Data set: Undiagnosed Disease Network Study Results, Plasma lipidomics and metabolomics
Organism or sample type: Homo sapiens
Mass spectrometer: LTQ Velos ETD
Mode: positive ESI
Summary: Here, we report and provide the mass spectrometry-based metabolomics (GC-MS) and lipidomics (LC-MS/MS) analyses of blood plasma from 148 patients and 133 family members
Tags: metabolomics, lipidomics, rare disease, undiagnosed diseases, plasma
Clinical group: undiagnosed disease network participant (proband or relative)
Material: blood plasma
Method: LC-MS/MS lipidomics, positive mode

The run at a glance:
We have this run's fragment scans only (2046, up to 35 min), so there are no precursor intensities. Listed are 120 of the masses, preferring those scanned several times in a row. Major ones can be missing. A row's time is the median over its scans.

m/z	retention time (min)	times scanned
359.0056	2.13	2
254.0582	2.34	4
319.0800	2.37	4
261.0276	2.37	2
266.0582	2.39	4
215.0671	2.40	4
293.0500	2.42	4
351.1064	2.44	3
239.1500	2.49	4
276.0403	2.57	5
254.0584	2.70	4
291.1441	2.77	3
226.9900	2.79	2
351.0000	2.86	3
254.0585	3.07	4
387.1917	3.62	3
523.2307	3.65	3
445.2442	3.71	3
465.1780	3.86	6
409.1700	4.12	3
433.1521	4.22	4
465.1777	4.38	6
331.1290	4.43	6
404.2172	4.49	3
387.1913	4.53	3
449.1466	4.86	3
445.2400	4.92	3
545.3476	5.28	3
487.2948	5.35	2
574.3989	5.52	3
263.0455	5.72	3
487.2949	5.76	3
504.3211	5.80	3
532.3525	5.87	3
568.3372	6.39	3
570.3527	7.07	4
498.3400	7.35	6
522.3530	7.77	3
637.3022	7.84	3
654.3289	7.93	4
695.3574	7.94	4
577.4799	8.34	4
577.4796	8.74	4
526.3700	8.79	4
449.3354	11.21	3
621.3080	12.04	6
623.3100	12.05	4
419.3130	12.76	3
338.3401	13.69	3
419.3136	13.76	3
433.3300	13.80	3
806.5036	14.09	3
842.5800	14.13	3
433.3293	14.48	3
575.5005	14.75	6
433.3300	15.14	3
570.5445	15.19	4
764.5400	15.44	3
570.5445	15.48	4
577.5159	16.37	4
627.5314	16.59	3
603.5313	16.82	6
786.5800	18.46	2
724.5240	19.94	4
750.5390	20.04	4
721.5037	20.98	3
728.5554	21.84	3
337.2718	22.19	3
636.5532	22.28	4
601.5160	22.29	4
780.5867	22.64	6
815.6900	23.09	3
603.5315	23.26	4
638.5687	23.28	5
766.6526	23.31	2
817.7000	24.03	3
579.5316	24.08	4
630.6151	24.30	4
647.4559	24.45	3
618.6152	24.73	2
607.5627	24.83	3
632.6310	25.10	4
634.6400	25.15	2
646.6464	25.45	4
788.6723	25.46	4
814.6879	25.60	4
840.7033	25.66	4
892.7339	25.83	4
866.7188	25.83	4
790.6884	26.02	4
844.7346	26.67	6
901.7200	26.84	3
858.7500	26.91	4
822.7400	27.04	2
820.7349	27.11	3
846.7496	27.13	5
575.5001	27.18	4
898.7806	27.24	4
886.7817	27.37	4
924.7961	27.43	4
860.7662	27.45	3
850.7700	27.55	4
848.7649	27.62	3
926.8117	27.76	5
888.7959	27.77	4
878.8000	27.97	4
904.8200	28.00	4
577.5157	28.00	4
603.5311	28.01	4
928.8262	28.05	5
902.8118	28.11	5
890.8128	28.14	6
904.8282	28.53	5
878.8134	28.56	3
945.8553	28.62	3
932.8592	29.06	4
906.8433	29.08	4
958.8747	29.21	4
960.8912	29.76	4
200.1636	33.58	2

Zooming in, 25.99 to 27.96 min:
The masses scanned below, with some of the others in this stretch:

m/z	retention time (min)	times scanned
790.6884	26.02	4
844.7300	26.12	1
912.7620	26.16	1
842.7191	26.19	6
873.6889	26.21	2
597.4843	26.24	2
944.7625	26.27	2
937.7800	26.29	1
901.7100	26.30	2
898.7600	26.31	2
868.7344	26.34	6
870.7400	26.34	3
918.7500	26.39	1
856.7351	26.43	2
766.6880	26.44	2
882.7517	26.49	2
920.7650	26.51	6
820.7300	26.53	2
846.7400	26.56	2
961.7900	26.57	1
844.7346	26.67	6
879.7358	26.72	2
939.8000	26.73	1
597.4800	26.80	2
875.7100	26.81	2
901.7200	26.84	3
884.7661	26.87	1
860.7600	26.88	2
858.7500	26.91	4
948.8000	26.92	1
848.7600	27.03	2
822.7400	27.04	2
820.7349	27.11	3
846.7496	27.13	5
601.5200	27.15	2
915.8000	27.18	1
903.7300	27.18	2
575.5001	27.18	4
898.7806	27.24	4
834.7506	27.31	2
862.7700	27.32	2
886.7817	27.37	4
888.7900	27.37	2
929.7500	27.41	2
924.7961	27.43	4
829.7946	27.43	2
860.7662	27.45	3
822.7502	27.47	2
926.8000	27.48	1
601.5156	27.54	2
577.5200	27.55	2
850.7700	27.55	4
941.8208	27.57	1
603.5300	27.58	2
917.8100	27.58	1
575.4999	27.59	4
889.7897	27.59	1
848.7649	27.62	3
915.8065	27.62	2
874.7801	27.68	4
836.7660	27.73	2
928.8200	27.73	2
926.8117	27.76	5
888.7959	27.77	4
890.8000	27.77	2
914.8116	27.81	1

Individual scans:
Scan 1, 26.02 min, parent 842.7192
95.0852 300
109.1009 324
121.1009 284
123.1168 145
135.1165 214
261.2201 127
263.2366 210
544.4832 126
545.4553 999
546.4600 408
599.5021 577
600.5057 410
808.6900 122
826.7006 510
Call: [M+NH4]+ of TG 50:5, C53H92O6 (rule-based lipid annotation). Sum composition; the individual chains are not resolved.
Annotated peaks:
- 95.0852 C7H11+
- 109.1009 C8H13+
- 121.1009 C9H13+
- 123.1168 C9H15+
- 135.1165 C10H15+
- 261.2201 C18H29O+
- 263.2366 C18H31O+
- 544.4832 C36H64O3+•
- 545.4553 C35H61O4+
- 599.5021 C39H67O4+
- 808.6900 C53H92O5+•
- 826.7006 C53H94O6+•

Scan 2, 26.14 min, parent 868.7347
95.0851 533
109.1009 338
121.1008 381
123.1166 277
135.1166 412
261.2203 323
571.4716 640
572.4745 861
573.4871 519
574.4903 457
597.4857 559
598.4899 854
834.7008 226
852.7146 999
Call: [M+NH4]+ of TG 52:6, C55H94O6 (rule-based lipid annotation). Only the total of carbons and double bonds is known.
Annotated peaks:
- 95.0851 C7H11+
- 109.1009 C8H13+
- 121.1008 C9H13+
- 123.1166 C9H15+
- 135.1166 C10H15+
- 261.2203 C18H29O+
- 571.4716 C37H63O4+
- 573.4871 C37H65O4+
- 597.4857 C39H65O4+

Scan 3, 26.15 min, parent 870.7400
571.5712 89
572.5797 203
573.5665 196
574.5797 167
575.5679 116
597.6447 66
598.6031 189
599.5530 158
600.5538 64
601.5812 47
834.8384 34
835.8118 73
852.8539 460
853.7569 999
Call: Ion formula probably C55H98NO6+. What was isolated is the M+2 isotope of that ion.

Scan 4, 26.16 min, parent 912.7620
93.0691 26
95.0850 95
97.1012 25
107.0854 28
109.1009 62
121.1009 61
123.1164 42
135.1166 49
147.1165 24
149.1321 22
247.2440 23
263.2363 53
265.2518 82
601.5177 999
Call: Ion formula probably C57H102NO7+.
Annotated peaks:
- 95.0850 C7H11+
- 109.1009 C8H13+
- 121.1009 C9H13+
- 123.1164 C9H15+
- 135.1166 C10H15+
- 263.2363 C18H31O+
- 265.2518 C18H33O+
- 601.5177 C39H69O4+

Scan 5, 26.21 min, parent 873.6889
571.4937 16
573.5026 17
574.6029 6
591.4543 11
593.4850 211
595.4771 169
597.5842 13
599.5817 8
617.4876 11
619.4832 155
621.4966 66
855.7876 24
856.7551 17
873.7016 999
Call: The ion is C55H94NaO6+. A better scan would help confirm this.

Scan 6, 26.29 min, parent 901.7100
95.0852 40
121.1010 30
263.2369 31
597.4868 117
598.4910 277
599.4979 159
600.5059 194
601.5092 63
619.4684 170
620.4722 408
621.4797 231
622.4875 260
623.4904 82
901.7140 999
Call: Fragments with one fitting formula: 121.1010 C9H13+, 95.0852 C7H11+. No formula scored well. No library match.

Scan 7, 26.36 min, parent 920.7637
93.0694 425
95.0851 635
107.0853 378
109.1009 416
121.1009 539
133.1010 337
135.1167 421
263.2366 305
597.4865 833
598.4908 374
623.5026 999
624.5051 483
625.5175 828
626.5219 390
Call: triacylglycerol; TG 56:8; C59H98O6; [M+NH4]+.
Annotated peaks:
- 93.0694 C7H9+
- 95.0851 C7H11+
- 107.0853 C8H11+
- 109.1009 C8H13+
- 121.1009 C9H13+
- 133.1010 C10H13+
- 135.1167 C10H15+
- 263.2366 C18H31O+
- 597.4865 C39H65O4+
- 623.5026 C41H67O4+
- 625.5175 C41H69O4+

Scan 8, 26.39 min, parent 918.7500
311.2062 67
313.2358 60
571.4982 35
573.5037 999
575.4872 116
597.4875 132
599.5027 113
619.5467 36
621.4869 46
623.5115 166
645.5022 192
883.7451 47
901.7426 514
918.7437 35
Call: The ion is C59H100NO6+. A better scan would help confirm this.

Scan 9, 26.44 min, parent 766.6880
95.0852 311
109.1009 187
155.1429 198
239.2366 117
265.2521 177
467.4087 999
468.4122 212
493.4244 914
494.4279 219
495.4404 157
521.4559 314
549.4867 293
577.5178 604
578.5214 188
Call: Lipid: TG 44:1 (C47H88O6, [M+NH4]+).
Annotated peaks:
- 95.0852 C7H11+
- 109.1009 C8H13+
- 155.1429 C10H19O+
- 239.2366 C16H31O+
- 265.2521 C18H33O+
- 467.4087 C29H55O4+
- 493.4244 C31H57O4+
- 495.4404 C31H59O4+
- 521.4559 C33H61O4+
- 549.4867 C35H65O4+
- 577.5178 C37H69O4+ loss of C10H23NO2

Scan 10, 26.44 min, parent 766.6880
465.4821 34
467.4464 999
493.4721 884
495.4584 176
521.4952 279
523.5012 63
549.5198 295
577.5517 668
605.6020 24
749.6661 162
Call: Ion formula probably C47H92NO6+.

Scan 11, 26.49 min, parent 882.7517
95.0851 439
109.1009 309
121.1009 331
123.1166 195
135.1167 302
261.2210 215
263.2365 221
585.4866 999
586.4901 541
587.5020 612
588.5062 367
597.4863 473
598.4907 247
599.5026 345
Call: Lipid: TG 53:6 (C56H96O6, [M+NH4]+).
Annotated peaks:
- 95.0851 C7H11+
- 109.1009 C8H13+
- 121.1009 C9H13+
- 123.1166 C9H15+
- 135.1167 C10H15+
- 261.2210 C18H29O+
- 263.2365 C18H31O+
- 585.4866 C38H65O4+
- 587.5020 C38H67O4+
- 597.4863 C39H65O4+
- 599.5026 C39H67O4+

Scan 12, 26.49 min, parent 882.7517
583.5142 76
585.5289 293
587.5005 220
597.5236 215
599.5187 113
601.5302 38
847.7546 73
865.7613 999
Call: The ion is C56H100NO6+. A better scan would help confirm this. Much of the strong signal is not assigned to this ion.

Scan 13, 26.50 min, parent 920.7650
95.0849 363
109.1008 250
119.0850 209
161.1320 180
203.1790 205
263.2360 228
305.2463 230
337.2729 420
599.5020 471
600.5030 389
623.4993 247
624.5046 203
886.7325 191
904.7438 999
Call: [M+NH4]+ of TG 56:8, C59H98O6 (rule-based lipid annotation).
Annotated peaks:
- 95.0849 C7H11+
- 109.1008 C8H13+
- 119.0850 C9H11+
- 161.1320 C12H17+
- 203.1790 C15H23+
- 263.2360 C18H31O+
- 305.2463 C20H33O2+
- 337.2729 C21H37O3+
- 599.5020 C39H67O4+

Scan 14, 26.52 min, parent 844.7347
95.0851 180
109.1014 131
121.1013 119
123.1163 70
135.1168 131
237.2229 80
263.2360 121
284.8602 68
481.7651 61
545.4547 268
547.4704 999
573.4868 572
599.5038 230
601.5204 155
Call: Level 3: TG 50:4 | C53H94O6 | [M+NH4]+.
Annotated peaks:
- 95.0851 C7H11+
- 109.1014 C8H13+
- 121.1013 C9H13+
- 123.1163 C9H15+
- 135.1168 C10H15+
- 263.2360 C18H31O+
- 545.4547 C35H61O4+
- 547.4704 C35H63O4+
- 573.4868 C37H65O4+

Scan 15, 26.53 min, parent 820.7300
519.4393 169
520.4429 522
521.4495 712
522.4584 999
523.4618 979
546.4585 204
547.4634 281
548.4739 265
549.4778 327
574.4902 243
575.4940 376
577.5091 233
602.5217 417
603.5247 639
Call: No formula scored well. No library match.

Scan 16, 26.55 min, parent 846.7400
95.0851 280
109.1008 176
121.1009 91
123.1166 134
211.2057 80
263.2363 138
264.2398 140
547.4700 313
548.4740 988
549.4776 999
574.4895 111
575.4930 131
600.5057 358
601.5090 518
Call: Ion formula probably C53H98NO6+. What was isolated is the M+2 isotope of that ion.

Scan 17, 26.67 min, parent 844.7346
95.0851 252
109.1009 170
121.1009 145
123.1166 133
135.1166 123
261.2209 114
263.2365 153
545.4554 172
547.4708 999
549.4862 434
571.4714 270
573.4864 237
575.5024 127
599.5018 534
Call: Lipid: TG 50:4 (C53H94O6, [M+NH4]+).
Annotated peaks:
- 95.0851 C7H11+
- 109.1009 C8H13+
- 121.1009 C9H13+
- 123.1166 C9H15+
- 135.1166 C10H15+
- 261.2209 C18H29O+
- 263.2365 C18H31O+
- 545.4554 C35H61O4+
- 547.4708 C35H63O4+
- 549.4862 C35H65O4+
- 571.4714 C37H63O4+
- 573.4864 C37H65O4+
- 575.5024 C37H67O4+
- 599.5018 C39H67O4+

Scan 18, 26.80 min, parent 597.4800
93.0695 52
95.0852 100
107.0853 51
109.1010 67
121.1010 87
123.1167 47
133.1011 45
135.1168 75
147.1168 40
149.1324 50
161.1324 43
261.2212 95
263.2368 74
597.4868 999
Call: Tentative formulas, best first: C34H65N2O6+ 0.54. Under C34H65N2O6+: assigned product ions: 263.2368 C18H31O+, 261.2212 C18H29O+, 161.1324 C12H17+, 149.1324 C11H17+, 147.1168 C11H15+, 135.1168 C10H15+, 133.1011 C10H13+, 123.1167 C9H15+, 121.1010 C9H13+, 109.1010 C8H13+, 107.0853 C8H11+, 95.0852 C7H11+, 93.0695 C7H9+. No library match.

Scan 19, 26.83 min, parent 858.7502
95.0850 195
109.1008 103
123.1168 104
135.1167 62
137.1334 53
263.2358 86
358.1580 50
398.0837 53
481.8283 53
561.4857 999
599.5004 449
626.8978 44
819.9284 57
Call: Level 3: TG 51:4 | C54H96O6 | [M+NH4]+. Only the total of carbons and double bonds is known.
Annotated peaks:
- 95.0850 C7H11+
- 109.1008 C8H13+
- 123.1168 C9H15+
- 135.1167 C10H15+
- 263.2358 C18H31O+
- 561.4857 C36H65O4+
- 599.5004 C39H67O4+

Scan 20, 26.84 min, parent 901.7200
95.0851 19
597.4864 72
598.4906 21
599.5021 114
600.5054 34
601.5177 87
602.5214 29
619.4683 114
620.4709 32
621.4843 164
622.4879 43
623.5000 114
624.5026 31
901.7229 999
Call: Likely formula C57H98O6 ([M+Na]+, ion C57H98NaO6+). Class: Glycerolipids.
Annotated peaks:
- 95.0851 C7H11+
- 597.4864 C39H65O4+
- 599.5021 C39H67O4+
- 601.5177 C39H69O4+
- 619.4683 C39H64NaO4+
- 901.7229 precursor

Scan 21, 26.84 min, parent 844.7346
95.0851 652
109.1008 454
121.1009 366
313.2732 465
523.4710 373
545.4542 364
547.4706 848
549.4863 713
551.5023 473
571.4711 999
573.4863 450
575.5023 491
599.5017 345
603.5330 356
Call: [M+NH4]+ of TG 50:4, C53H94O6 (rule-based lipid annotation). Only the total of carbons and double bonds is known.
Annotated peaks:
- 95.0851 C7H11+
- 109.1008 C8H13+
- 121.1009 C9H13+
- 313.2732 C19H37O3+
- 523.4710 C33H63O4+
- 545.4542 C35H61O4+
- 547.4706 C35H63O4+
- 549.4863 C35H65O4+
- 551.5023 C35H67O4+
- 571.4711 C37H63O4+
- 573.4863 C37H65O4+
- 575.5023 C37H67O4+
- 599.5017 C39H67O4+
- 603.5330 C39H71O4+

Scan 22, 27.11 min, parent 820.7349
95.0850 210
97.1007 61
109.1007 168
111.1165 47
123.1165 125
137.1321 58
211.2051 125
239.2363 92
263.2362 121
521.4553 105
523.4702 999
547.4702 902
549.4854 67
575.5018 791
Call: Level 3: TG 48:2 | C51H94O6 | [M+NH4]+.
Annotated peaks:
- 95.0850 C7H11+
- 97.1007 C7H13+
- 109.1007 C8H13+
- 111.1165 C8H15+
- 123.1165 C9H15+
- 137.1321 C10H17+
- 211.2051 C14H27O+
- 239.2363 C16H31O+
- 263.2362 C18H31O+
- 521.4553 C33H61O4+
- 523.4702 C33H63O4+
- 547.4702 C35H63O4+
- 549.4854 C35H65O4+
- 575.5018 C37H67O4+

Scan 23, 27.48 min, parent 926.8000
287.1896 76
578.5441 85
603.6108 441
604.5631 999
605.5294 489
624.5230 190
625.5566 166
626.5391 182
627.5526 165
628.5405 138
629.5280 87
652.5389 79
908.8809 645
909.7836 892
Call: Ion formula probably C59H106NO6+. What was isolated is the M+2 isotope of that ion.

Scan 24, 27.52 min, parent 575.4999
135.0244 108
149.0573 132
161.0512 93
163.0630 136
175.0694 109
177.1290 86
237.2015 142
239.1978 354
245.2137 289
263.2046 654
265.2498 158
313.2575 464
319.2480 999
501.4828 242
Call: The ion is C37H67O4+. A better scan would help confirm this. Much of the strong signal is not assigned to this ion.

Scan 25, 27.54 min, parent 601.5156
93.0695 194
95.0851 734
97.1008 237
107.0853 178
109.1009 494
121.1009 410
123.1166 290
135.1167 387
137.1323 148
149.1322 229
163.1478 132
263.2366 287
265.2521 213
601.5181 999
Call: Ion formula probably C39H69O4+.
Annotated peaks:
- 93.0695 C7H9+
- 95.0851 C7H11+
- 97.1008 C7H13+
- 107.0853 C8H11+
- 109.1009 C8H13+
- 121.1009 C9H13+
- 123.1166 C9H15+
- 135.1167 C10H15+
- 137.1323 C10H17+
- 149.1322 C11H17+
- 163.1478 C12H19+
- 263.2366 C18H31O+
- 265.2521 C18H33O+
- 601.5181 precursor

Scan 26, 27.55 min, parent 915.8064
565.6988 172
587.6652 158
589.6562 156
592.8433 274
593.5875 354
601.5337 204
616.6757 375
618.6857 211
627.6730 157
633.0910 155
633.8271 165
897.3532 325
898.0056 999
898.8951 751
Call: Ion formula probably C57H107N2O6+. This ion alone may not settle the call.

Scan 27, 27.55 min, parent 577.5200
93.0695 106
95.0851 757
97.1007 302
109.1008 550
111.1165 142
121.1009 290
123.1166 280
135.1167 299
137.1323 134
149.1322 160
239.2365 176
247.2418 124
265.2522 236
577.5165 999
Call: Fragments with one fitting formula: 149.1322 C11H17+, 137.1323 C10H17+, 135.1167 C10H15+, 123.1166 C9H15+, 121.1009 C9H13+, 111.1165 C8H15+, 109.1008 C8H13+, 97.1007 C7H13+, 95.0851 C7H11+, 93.0695 C7H9+. No formula scored well. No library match.

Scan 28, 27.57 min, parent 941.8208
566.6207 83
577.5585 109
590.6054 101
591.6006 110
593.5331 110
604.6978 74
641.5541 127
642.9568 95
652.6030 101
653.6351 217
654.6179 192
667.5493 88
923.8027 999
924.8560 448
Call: Ion formula probably C59H109N2O6+. This ion alone may not settle the call.

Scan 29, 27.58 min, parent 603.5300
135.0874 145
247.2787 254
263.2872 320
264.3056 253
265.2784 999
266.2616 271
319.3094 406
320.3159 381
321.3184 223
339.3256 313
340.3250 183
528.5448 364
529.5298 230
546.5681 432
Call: The ion is C39H71O4+. A better scan would help confirm this.

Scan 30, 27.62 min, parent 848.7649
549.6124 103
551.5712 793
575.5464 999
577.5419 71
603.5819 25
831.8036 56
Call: The ion is C53H102NO6+. A better scan would help confirm this.

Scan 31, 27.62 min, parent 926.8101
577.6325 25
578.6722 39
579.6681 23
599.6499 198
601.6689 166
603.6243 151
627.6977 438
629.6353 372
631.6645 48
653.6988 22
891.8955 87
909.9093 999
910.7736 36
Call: Ion formula probably C59H108NO6+. A better scan would help confirm this.

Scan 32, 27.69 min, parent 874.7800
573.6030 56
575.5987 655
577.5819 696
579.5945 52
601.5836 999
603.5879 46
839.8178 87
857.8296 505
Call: The ion is C55H104NO6+. A better scan would help confirm this.

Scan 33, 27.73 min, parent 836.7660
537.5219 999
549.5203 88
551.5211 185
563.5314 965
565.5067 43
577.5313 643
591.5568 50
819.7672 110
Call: Ion formula probably C52H102NO6+. A better scan would help confirm this.

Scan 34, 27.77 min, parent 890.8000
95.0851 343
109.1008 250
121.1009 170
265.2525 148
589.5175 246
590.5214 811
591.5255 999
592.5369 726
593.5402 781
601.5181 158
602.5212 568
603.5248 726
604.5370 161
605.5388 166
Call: The ion is C56H106NO6+. What was isolated is the M+2 isotope of that ion.

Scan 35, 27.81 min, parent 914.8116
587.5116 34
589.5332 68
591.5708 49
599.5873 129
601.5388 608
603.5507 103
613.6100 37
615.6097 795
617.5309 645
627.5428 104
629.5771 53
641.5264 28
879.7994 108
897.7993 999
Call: Ion formula probably C58H108NO6+.

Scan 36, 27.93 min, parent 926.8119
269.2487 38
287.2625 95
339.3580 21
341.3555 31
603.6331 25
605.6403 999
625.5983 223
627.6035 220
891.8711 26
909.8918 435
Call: Ion formula probably C59H108NO6+.

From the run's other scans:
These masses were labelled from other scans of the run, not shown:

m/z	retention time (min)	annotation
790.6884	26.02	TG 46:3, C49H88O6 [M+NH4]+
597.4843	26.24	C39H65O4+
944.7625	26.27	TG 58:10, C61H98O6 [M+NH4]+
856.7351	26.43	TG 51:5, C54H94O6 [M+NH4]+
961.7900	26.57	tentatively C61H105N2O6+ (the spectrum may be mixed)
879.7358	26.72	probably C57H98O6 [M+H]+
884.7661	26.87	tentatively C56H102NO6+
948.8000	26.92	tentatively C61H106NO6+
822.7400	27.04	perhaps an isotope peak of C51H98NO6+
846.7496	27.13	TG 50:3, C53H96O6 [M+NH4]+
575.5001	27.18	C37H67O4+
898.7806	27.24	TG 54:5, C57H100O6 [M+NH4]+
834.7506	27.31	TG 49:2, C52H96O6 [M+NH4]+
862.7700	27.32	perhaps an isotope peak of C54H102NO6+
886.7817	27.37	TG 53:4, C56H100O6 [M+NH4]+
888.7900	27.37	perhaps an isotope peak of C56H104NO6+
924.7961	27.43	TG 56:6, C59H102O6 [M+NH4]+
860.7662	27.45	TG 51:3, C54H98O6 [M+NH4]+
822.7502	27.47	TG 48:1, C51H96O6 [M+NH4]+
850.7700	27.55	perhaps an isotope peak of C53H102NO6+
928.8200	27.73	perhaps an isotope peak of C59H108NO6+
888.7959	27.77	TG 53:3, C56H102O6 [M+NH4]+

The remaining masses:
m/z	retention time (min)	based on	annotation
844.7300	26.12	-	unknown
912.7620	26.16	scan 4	tentatively C57H102NO7+
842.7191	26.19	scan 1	TG 50:5, C53H92O6 [M+NH4]+
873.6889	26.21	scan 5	probably C55H94NaO6+
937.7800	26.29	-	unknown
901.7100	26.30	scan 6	unknown
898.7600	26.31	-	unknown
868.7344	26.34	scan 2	TG 52:6, C55H94O6 [M+NH4]+
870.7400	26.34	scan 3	perhaps an isotope peak of C55H98NO6+
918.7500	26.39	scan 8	probably C59H100NO6+
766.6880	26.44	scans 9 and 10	TG 44:1, C47H88O6 [M+NH4]+
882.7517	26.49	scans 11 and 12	TG 53:6, C56H96O6 [M+NH4]+
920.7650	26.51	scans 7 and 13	TG 56:8, C59H98O6 [M+NH4]+
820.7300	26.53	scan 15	unknown
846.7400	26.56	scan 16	perhaps an isotope peak of C53H98NO6+
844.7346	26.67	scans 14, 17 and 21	TG 50:4, C53H94O6 [M+NH4]+
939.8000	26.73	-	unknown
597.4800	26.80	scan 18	unknown
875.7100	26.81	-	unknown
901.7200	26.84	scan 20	probably C57H98O6 [M+Na]+
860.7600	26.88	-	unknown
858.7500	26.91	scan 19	TG 51:4, C54H96O6 [M+NH4]+
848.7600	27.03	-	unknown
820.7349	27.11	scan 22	TG 48:2, C51H94O6 [M+NH4]+
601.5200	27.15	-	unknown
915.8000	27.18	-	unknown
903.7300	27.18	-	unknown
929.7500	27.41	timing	probably [M+Na]+ of the molecule that gives 924.7961 (TG 56:6)
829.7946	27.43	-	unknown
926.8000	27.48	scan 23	perhaps an isotope peak of C59H106NO6+
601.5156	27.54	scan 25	tentatively C39H69O4+
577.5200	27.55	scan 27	unknown
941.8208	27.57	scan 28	tentatively C59H109N2O6+
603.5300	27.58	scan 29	probably C39H71O4+
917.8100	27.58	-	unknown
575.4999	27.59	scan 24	probably C37H67O4+ (the spectrum may be mixed)
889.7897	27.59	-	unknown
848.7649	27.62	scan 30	probably C53H102NO6+
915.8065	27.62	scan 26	tentatively C57H107N2O6+
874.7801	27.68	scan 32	probably C55H104NO6+
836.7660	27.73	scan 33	tentatively C52H102NO6+
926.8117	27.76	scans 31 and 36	tentatively C59H108NO6+
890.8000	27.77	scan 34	perhaps an isotope peak of C56H106NO6+
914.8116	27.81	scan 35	tentatively C58H108NO6+

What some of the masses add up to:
- At 27.43 min, 2 masses probably come from one molecule, TG 56:6 (C59H102O6): 924.7961 [M+NH4]+ and 929.7500 [M+Na]+.